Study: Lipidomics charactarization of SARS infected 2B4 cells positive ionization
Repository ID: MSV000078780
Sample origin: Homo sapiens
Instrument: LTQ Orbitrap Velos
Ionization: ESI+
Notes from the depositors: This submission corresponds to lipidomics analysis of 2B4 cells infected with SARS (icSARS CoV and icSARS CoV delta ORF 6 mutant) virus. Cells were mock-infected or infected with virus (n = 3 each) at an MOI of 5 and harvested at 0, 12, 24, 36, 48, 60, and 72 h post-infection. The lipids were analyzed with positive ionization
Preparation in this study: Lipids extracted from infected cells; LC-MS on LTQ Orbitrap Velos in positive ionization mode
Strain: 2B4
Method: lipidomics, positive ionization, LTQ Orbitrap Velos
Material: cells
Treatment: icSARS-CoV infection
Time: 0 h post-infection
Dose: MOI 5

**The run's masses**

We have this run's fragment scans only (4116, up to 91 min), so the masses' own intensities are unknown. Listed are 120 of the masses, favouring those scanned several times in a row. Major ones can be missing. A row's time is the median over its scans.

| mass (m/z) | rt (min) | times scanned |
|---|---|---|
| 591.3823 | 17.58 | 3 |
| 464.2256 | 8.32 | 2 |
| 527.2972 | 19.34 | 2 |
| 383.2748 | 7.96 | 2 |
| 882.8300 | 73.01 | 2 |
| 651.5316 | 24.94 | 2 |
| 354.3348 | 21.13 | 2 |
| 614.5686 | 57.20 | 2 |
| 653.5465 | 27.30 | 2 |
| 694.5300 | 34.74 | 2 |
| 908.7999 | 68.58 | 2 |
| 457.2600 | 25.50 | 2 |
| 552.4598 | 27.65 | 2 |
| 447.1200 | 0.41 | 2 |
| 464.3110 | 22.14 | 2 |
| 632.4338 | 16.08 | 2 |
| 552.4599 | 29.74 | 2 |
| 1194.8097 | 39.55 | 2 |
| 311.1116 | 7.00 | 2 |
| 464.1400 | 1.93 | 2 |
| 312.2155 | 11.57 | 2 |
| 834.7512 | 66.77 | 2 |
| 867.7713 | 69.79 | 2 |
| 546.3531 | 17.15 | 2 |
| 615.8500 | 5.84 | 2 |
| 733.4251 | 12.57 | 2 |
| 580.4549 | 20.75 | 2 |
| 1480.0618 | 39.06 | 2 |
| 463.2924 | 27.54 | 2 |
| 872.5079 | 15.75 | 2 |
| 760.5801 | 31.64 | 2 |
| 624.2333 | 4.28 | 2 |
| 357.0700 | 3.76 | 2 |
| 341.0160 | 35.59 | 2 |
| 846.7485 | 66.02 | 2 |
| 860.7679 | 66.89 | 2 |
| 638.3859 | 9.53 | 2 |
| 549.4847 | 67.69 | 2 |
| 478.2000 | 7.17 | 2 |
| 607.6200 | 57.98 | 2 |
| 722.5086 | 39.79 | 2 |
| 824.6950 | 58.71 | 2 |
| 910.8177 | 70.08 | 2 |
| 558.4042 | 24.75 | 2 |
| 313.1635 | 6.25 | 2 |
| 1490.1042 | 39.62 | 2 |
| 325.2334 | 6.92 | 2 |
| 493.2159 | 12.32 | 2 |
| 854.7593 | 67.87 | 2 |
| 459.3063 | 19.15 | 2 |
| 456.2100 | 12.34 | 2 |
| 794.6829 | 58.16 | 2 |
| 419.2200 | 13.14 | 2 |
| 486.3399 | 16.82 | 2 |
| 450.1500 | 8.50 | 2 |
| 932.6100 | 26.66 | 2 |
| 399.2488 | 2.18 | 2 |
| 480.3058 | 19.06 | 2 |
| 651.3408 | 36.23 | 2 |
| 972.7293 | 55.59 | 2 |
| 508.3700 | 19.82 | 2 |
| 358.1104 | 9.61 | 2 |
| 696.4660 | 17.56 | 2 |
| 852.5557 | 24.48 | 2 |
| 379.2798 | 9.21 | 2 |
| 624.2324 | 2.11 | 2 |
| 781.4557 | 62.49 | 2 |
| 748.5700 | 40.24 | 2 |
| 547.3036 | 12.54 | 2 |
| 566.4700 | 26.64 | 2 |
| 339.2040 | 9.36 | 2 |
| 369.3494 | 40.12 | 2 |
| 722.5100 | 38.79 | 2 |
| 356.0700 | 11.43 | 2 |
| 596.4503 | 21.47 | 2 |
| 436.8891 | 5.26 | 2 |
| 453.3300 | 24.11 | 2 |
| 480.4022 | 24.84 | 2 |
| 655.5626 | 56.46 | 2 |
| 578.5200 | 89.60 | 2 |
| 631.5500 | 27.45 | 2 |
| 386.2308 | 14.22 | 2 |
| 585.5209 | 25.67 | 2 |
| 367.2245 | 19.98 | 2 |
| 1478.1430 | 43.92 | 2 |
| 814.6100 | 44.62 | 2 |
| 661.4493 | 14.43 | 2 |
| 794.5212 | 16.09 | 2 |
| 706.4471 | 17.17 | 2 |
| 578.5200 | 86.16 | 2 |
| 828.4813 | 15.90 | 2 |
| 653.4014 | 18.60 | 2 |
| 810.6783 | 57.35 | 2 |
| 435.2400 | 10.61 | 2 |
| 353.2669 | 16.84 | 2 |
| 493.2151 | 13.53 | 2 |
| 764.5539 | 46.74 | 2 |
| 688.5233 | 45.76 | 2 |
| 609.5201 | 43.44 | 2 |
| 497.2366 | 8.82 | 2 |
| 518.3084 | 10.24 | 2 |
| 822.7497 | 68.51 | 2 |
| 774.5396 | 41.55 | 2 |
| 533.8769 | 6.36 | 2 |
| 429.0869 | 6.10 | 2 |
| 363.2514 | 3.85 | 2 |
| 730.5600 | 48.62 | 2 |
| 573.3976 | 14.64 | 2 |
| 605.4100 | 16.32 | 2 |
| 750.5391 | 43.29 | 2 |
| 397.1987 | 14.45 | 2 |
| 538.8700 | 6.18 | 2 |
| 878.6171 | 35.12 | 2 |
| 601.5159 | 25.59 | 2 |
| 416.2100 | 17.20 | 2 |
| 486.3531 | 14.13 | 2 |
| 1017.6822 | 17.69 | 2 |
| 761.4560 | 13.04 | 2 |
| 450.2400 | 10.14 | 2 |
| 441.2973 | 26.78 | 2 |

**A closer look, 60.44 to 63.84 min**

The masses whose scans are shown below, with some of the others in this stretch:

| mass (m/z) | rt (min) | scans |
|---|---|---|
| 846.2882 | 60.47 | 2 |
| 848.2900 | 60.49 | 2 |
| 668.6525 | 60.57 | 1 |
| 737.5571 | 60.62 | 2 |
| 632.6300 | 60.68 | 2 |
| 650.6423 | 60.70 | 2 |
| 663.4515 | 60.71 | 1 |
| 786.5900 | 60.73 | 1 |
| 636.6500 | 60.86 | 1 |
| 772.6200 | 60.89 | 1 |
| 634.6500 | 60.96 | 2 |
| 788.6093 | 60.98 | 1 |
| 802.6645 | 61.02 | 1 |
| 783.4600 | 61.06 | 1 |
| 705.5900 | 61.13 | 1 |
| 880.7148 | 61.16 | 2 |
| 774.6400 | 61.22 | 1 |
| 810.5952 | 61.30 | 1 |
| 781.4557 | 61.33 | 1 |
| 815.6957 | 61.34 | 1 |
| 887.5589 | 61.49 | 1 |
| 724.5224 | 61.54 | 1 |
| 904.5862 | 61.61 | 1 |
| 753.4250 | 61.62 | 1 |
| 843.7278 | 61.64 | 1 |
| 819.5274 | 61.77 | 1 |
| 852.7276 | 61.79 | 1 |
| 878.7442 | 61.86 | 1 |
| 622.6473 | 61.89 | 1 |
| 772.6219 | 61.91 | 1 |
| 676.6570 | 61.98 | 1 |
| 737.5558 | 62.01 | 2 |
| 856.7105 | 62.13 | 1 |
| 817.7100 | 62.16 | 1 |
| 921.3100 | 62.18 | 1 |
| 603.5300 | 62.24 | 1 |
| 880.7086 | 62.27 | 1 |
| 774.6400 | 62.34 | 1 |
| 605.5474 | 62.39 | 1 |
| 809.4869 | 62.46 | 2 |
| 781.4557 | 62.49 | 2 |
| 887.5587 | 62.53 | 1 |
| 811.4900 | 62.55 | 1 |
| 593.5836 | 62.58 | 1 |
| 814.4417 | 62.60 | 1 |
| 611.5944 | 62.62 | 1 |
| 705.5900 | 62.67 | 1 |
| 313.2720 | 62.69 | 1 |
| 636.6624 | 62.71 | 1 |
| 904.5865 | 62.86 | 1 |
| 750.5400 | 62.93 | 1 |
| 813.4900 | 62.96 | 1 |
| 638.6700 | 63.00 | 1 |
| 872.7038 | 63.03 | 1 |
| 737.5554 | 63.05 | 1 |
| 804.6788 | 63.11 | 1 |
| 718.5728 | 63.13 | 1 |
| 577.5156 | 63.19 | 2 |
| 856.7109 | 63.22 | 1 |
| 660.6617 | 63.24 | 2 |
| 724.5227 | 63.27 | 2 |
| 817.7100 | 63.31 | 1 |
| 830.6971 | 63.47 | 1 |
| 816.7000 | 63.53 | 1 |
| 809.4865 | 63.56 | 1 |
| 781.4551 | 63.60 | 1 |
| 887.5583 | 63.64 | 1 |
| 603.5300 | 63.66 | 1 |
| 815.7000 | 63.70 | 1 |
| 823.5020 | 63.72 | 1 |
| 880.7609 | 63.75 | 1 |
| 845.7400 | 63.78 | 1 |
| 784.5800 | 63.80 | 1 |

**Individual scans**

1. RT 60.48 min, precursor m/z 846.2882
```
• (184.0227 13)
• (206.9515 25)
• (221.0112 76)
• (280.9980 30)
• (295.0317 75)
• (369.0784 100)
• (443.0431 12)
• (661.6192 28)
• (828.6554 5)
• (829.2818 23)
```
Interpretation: Likely siloxane background ion. This scan alone may not settle the call. Confidence 0.93.

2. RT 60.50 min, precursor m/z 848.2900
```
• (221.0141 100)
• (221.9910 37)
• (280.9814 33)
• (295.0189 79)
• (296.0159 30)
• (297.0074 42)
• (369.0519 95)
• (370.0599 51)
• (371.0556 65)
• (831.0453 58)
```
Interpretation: Likely siloxane background ion. This scan alone may not settle the call. Confidence 0.93.

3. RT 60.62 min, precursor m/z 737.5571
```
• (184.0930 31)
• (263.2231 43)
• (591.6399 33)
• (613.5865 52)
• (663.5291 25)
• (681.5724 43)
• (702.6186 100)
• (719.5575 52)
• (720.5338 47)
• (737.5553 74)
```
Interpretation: Tentative composition C42H78N2O6P+. This scan alone may not settle the call.

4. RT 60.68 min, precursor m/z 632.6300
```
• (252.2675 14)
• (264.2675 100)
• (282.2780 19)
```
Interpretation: Ion formula C42H82NO2+; adduct and structure open. Confidence 1.00.
Annotated peaks: 282.2780: C18H36NO+; 264.2675: C18H34N+; 252.2675: C17H34N+

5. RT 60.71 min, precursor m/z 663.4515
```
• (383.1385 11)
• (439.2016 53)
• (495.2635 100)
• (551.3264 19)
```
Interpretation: Likely Tris(2,4-di-tert-butylphenyl)phosphate, CC(C)(C)c1ccc(OP(=O)(Oc2ccc(C(C)(C)C)cc2C(C)(C)C)Oc2ccc(C(C)(C)C)cc2C(C)(C)C)c(C(C)(C)C)c1 or a close isomer (C42H63O4P, [M+H]+). Confidence 0.83.
Annotated peaks: 551.3264: C34H48O4P+; 495.2635: C30H40O4P+; 439.2016: C26H32O4P+; 383.1385: C22H24O4P+
Candidates for C42H63O4P [M+H]+, with the chance of each: Tris(2,4-di-tert-butylphenyl)phosphate, CC(C)(C)c1ccc(OP(=O)(Oc2ccc(C(C)(C)C)cc2C(C)(C)C)Oc2ccc(C(C)(C)C)cc2C(C)(C)C)c(C(C)(C)C)c1, p=0.43; tris(3,5-ditert-butylphenyl) phosphate, CC(C)(C)c1cc(OP(=O)(Oc2cc(C(C)(C)C)cc(C(C)(C)C)c2)Oc2cc(C(C)(C)C)cc(C(C)(C)C)c2)cc(C(C)(C)C)c1, p=0.03; other, p=0.54

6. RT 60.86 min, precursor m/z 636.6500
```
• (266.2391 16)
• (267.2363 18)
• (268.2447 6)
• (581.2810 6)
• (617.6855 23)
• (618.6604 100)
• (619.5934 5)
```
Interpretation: Likely inorganic or metal-containing ion. Confidence 0.80.

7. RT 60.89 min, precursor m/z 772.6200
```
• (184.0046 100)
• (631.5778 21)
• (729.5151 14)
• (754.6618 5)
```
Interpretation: Tentative composition C44H87NO7P+. This scan alone may not settle the call.

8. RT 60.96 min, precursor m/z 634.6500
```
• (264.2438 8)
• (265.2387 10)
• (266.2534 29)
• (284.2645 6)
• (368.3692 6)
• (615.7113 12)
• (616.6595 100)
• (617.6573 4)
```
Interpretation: Likely inorganic or metal-containing ion. This scan alone may not settle the call. Confidence 0.78.

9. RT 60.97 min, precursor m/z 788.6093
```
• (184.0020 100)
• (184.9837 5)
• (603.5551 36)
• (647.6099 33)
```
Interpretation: Tentative composition C44H87NO8P+. This scan alone may not settle the call.

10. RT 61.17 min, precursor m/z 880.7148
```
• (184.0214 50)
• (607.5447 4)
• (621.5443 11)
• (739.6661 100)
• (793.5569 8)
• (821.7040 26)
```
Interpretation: Ion formula C52H99NO7P+; adduct and structure open. This scan alone may not settle the call.

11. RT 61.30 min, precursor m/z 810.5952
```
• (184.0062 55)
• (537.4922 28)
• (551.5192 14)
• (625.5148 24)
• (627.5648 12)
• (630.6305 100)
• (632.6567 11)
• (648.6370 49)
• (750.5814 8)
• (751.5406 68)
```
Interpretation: A weak lead: PC 38:4, C46H84NO8P, [M+H]+. This scan alone may not settle the call. Confidence 0.59.

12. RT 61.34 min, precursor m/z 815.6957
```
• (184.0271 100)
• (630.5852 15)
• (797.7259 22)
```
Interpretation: Probably SM 42:1;O2, C47H95N2O6P, as [M+H]+. This scan alone may not settle the call. Confidence 0.72.
Annotated peaks: 184.0271: C8H9O3P+•

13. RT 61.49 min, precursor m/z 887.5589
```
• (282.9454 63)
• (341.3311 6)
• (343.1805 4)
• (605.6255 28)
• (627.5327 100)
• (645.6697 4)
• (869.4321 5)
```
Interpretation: Probably PI 38:4, C47H83O13P, as [M+H]+. Confidence 0.72.
Annotated peaks: 627.5327: C41H71O4+

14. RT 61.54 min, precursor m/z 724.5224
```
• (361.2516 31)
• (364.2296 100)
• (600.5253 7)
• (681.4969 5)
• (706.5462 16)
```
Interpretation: Tentative composition C41H75NO7P+. This scan alone may not settle the call. Confidence 0.59.
Annotated peaks: 361.2516: C26H33O+

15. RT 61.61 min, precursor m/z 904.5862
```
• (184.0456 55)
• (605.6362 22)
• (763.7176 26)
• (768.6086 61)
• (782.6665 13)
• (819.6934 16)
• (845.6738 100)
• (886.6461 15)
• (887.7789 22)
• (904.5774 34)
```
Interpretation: Tentative composition C47H87NO13P+. Much of the strong signal is not assigned to this ion.

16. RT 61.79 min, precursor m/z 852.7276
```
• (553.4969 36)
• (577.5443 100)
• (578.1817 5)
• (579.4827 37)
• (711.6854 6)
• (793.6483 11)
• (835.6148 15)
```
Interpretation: Tentative composition C51H98NO8+. This scan alone may not settle the call.

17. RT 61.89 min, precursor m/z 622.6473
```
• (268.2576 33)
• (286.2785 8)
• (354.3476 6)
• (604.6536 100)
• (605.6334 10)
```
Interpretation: Ion formula C41H84NO2+; adduct and structure open. This scan alone may not settle the call. Much of the strong signal is not assigned to this ion.

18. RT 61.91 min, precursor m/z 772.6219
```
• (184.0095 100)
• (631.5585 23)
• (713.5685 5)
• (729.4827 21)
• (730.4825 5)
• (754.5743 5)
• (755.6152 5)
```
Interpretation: Tentative composition C44H87NO7P+. This scan alone may not settle the call. Much of the strong signal is not assigned to this ion.

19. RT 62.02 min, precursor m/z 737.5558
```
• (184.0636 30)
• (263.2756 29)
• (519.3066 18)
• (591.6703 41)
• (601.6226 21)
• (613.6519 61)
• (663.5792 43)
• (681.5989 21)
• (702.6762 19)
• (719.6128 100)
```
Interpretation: Tentative composition C42H78N2O6P+. This scan alone may not settle the call. Much of the strong signal is not assigned to this ion.

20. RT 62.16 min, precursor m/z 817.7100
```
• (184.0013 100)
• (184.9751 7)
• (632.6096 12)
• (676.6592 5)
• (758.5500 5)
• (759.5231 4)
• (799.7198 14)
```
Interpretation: Tentative composition C47H98N2O6P+. This scan alone may not settle the call.

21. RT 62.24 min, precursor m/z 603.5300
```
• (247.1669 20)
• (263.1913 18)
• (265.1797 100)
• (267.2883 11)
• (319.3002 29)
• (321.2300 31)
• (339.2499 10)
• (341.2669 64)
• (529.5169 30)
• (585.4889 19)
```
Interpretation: Ion formula C39H71O4+; adduct and structure open. This scan alone may not settle the call.

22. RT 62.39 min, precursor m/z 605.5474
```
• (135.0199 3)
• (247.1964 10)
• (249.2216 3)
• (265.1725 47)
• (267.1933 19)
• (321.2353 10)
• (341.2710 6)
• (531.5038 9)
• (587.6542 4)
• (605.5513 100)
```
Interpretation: Tentative composition C39H73O4+. This scan alone may not settle the call.

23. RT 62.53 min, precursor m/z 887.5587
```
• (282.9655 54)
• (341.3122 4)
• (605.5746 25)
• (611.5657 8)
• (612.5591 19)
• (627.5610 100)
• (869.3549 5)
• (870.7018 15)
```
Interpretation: A weak lead: PI 38:4, C47H83O13P, [M+H]+. This scan alone may not settle the call. Confidence 0.68.

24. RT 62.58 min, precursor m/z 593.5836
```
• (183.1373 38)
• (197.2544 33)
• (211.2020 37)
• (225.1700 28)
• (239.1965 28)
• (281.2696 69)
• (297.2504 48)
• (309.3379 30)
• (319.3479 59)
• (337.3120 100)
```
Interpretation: Unassigned.

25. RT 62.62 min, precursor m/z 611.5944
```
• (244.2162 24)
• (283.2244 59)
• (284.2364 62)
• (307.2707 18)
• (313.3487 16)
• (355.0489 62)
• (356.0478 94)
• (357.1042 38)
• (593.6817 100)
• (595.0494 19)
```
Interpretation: Tentative composition C39H79O4+. This scan alone may not settle the call. Much of the strong signal is not assigned to this ion.

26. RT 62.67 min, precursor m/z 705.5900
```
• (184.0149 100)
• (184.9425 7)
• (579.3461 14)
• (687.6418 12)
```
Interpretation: Tentative composition C39H82N2O6P+. This scan alone may not settle the call. Confidence 0.73.
Annotated peaks: 184.0149: C7H7NO3P+

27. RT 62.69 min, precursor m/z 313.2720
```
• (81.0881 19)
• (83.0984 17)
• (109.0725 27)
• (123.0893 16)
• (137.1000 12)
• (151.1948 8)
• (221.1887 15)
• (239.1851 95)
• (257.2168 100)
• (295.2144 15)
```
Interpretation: Ion formula C19H37O3+; adduct and structure open. This scan alone may not settle the call. Much of the strong signal is not assigned to this ion.

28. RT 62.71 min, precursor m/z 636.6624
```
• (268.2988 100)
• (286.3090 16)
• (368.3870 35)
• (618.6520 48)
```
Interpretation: Tentatively N-[(2S,3R)-3-hydroxyoctadecan-2-yl]tetracosanamide, CCCCCCCCCCCCCCCCCCCCCCCC(=O)NC(C)C(O)CCCCCCCCCCCCCCC or a related isomer (C42H85NO2, [M+H]+). Confidence 0.53.
Annotated peaks: 618.6520: C42H84NO+ (loss of H2O); 368.3870: C24H50NO+; 286.3090: C18H40NO+; 268.2988: C18H38N+

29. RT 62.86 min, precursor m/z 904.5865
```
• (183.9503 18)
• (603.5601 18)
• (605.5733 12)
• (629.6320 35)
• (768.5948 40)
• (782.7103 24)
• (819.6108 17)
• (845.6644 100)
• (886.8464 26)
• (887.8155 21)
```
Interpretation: Tentative composition C47H87NO13P+.

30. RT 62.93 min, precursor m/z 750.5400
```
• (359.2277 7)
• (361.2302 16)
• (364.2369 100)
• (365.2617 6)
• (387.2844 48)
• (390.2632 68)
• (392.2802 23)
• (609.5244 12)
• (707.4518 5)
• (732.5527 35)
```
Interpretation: Probably PE O-38:6, C43H76NO7P, as [M+H]+. Confidence 0.71.
Annotated peaks: 609.5244: C41H69O3+; 390.2632: C23H36NO4+

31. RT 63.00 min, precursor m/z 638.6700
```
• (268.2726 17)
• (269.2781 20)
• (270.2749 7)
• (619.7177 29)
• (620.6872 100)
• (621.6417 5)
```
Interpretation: Likely inorganic or metal-containing ion. This scan alone may not settle the call. Confidence 0.71.

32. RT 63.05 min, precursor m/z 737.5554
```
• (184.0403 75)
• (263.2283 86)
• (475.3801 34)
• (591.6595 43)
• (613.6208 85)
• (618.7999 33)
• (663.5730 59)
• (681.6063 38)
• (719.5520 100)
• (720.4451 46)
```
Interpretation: Tentative composition C42H78N2O6P+. This scan alone may not settle the call.

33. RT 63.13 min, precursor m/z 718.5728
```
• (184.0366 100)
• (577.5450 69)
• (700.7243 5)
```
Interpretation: Ranked ion formulas (unconfirmed): C40H81NO7P+ 0.34.

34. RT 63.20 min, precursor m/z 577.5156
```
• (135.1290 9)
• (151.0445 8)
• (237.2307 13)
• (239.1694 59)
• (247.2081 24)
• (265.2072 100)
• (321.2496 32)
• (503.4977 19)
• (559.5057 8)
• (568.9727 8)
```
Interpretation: Ion formula C37H69O4+; adduct and structure open. This scan alone may not settle the call. Much of the strong signal is not assigned to this ion.

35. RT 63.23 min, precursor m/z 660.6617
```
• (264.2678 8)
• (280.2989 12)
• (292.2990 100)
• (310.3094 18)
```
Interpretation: Ion formula C44H86NO2+; adduct and structure open. Confidence 1.00.
Annotated peaks: 310.3094: C20H40NO+; 292.2990: C20H38N+; 280.2989: C19H38N+; 264.2678: C18H34N+

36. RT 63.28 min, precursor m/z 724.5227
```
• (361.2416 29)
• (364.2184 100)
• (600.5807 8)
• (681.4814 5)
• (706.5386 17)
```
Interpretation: Ion formula C41H75NO7P+; adduct and structure open. This scan alone may not settle the call. Confidence 0.98.
Annotated peaks: 681.4814: C39H70O7P+ (loss of C2H5N)

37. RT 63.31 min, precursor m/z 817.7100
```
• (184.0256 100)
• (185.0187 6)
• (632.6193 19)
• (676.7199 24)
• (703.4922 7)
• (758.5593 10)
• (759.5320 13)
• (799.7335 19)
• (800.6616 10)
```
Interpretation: Ion formula C47H98N2O6P+; adduct and structure open. This scan alone may not settle the call.

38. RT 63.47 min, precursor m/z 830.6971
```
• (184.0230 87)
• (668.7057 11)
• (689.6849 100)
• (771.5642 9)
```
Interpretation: Ion formula C48H97NO7P+; adduct and structure open.

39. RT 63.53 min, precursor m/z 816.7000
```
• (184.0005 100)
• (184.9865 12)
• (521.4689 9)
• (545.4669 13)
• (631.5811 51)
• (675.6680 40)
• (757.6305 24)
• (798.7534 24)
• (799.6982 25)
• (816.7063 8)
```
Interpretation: Tentative composition C51H94NO6+. This scan alone may not settle the call. Confidence 0.72.
Annotated peaks: 816.7063: precursor; 799.6982: C51H93NO5+•; 757.6305: C48H85O6+ (loss of C3H9N); 675.6680: C48H85N+•; 184.0005: C7H4O6+•

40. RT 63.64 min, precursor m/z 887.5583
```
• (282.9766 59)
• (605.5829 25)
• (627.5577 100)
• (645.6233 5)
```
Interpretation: A weak lead: PI 38:4, C47H83O13P, [M+H]+. This scan alone may not settle the call. Confidence 0.70.
Annotated peaks: 605.5829: C40H77O3+

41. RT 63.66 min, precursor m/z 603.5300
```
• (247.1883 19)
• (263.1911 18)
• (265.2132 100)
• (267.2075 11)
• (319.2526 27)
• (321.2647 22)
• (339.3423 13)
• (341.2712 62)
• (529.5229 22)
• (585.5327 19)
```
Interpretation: Tentative composition C39H71O4+. This scan alone may not settle the call.

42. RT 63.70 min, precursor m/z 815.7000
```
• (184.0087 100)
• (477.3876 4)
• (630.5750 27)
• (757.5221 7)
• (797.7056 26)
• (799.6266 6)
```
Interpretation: Tentative composition C47H96N2O6P+. This scan alone may not settle the call.

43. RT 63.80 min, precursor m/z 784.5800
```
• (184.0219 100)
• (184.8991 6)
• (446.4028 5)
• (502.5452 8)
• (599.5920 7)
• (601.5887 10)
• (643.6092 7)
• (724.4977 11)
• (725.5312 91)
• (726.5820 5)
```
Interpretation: Tentative composition C44H83NO8P+. This scan alone may not settle the call. Confidence 0.63.
Annotated peaks: 725.5312: C41H76NO7P+•; 724.4977: C41H73O8P+•; 601.5887: C41H77O2+; 599.5920: C38H79O4+

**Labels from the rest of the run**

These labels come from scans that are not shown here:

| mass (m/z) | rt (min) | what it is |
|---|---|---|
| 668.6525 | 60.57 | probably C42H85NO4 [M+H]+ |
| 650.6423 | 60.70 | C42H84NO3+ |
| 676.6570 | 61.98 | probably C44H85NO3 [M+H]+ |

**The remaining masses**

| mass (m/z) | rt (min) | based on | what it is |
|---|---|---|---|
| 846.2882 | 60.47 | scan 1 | probably a siloxane background ion |
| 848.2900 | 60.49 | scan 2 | probably a siloxane background ion |
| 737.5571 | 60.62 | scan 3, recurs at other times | tentatively C42H78N2O6P+ (perhaps background, or a peak's tail) |
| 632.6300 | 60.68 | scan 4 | C42H82NO2+ |
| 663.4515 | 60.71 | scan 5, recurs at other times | likely Tris(2,4-di-tert-butylphenyl)phosphate or an isomer, C42H63O4P [M+H]+, usually a lab contaminant (perhaps background, or a peak's tail) |
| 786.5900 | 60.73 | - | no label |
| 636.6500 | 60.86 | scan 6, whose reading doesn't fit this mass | no label |
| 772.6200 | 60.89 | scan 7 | tentatively C44H87NO7P+ |
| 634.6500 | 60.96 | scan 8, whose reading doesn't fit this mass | no label |
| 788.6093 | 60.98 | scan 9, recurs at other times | tentatively C44H87NO8P+ (perhaps background, or a peak's tail) |
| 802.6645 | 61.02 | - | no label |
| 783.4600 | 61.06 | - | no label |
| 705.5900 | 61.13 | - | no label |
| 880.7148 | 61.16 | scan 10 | probably C52H99NO7P+ |
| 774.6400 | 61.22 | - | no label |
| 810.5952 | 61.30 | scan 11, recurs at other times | tentatively PC 38:4, C46H84NO8P [M+H]+ (perhaps background, or a peak's tail) |
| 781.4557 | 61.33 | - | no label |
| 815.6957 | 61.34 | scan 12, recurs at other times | likely SM 42:1;O2, C47H95N2O6P [M+H]+ (perhaps background, or a peak's tail) |
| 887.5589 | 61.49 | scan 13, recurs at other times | likely PI 38:4, C47H83O13P [M+H]+ (perhaps background, or a peak's tail) |
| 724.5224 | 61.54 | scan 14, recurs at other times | tentatively C41H75NO7P+ (perhaps background, or a peak's tail) |
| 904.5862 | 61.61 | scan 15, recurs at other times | tentatively C47H87NO13P+ (the spectrum may be mixed) (perhaps background, or a peak's tail) |
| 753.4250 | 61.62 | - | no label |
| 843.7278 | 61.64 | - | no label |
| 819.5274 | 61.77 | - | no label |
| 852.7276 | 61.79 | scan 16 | tentatively C51H98NO8+ |
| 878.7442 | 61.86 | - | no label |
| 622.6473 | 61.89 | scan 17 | probably C41H84NO2+ (the spectrum may be mixed) |
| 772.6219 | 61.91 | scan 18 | tentatively C44H87NO7P+ (the spectrum may be mixed) |
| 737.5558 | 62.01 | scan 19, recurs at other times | tentatively C42H78N2O6P+ (the spectrum may be mixed) (perhaps background, or a peak's tail) |
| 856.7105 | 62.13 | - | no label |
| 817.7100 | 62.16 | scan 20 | tentatively C47H98N2O6P+ |
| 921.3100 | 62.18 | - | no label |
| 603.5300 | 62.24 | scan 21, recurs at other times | probably C39H71O4+ (perhaps background, or a peak's tail) |
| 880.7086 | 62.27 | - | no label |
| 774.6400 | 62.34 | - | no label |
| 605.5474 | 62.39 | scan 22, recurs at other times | tentatively C39H73O4+ (perhaps background, or a peak's tail) |
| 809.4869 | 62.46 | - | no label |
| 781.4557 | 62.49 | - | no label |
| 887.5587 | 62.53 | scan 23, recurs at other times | tentatively PI 38:4, C47H83O13P [M+H]+ (perhaps background, or a peak's tail) |
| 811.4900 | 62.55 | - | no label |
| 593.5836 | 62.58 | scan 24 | no label |
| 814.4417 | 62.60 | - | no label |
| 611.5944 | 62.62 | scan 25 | tentatively C39H79O4+ (the spectrum may be mixed) |
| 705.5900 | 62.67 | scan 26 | tentatively C39H82N2O6P+ |
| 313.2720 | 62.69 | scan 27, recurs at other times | probably C19H37O3+ (the spectrum may be mixed) (perhaps background, or a peak's tail) |
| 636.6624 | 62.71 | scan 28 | tentatively N-[(2S,3R)-3-hydroxyoctadecan-2-yl]tetracosanamide or an isomer, C42H85NO2 [M+H]+ |
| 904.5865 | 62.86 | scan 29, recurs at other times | tentatively C47H87NO13P+ (perhaps background, or a peak's tail) |
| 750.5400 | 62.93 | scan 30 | likely PE O-38:6, C43H76NO7P [M+H]+ |
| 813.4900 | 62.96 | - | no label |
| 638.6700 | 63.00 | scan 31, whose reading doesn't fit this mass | no label |
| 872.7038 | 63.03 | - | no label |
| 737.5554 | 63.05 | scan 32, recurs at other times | tentatively C42H78N2O6P+ (perhaps background, or a peak's tail) |
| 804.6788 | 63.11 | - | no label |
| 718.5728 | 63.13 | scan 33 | no label |
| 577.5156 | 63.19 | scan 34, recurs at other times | probably C37H69O4+ (the spectrum may be mixed) (perhaps background, or a peak's tail) |
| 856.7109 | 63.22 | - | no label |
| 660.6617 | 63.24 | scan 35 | C44H86NO2+ |
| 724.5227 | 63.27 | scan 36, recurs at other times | probably C41H75NO7P+ (perhaps background, or a peak's tail) |
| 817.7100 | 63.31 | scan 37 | probably C47H98N2O6P+ |
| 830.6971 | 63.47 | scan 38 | probably C48H97NO7P+ |
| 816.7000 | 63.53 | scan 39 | tentatively C51H94NO6+ |
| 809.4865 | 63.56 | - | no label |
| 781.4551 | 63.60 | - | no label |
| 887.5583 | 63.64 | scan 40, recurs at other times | tentatively PI 38:4, C47H83O13P [M+H]+ (perhaps background, or a peak's tail) |
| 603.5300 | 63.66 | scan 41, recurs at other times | tentatively C39H71O4+ (perhaps background, or a peak's tail) |
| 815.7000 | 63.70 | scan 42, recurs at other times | tentatively C47H96N2O6P+ (perhaps background, or a peak's tail) |
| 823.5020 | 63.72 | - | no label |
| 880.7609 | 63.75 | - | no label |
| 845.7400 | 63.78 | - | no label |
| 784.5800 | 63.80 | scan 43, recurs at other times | tentatively C44H83NO8P+ (perhaps background, or a peak's tail) |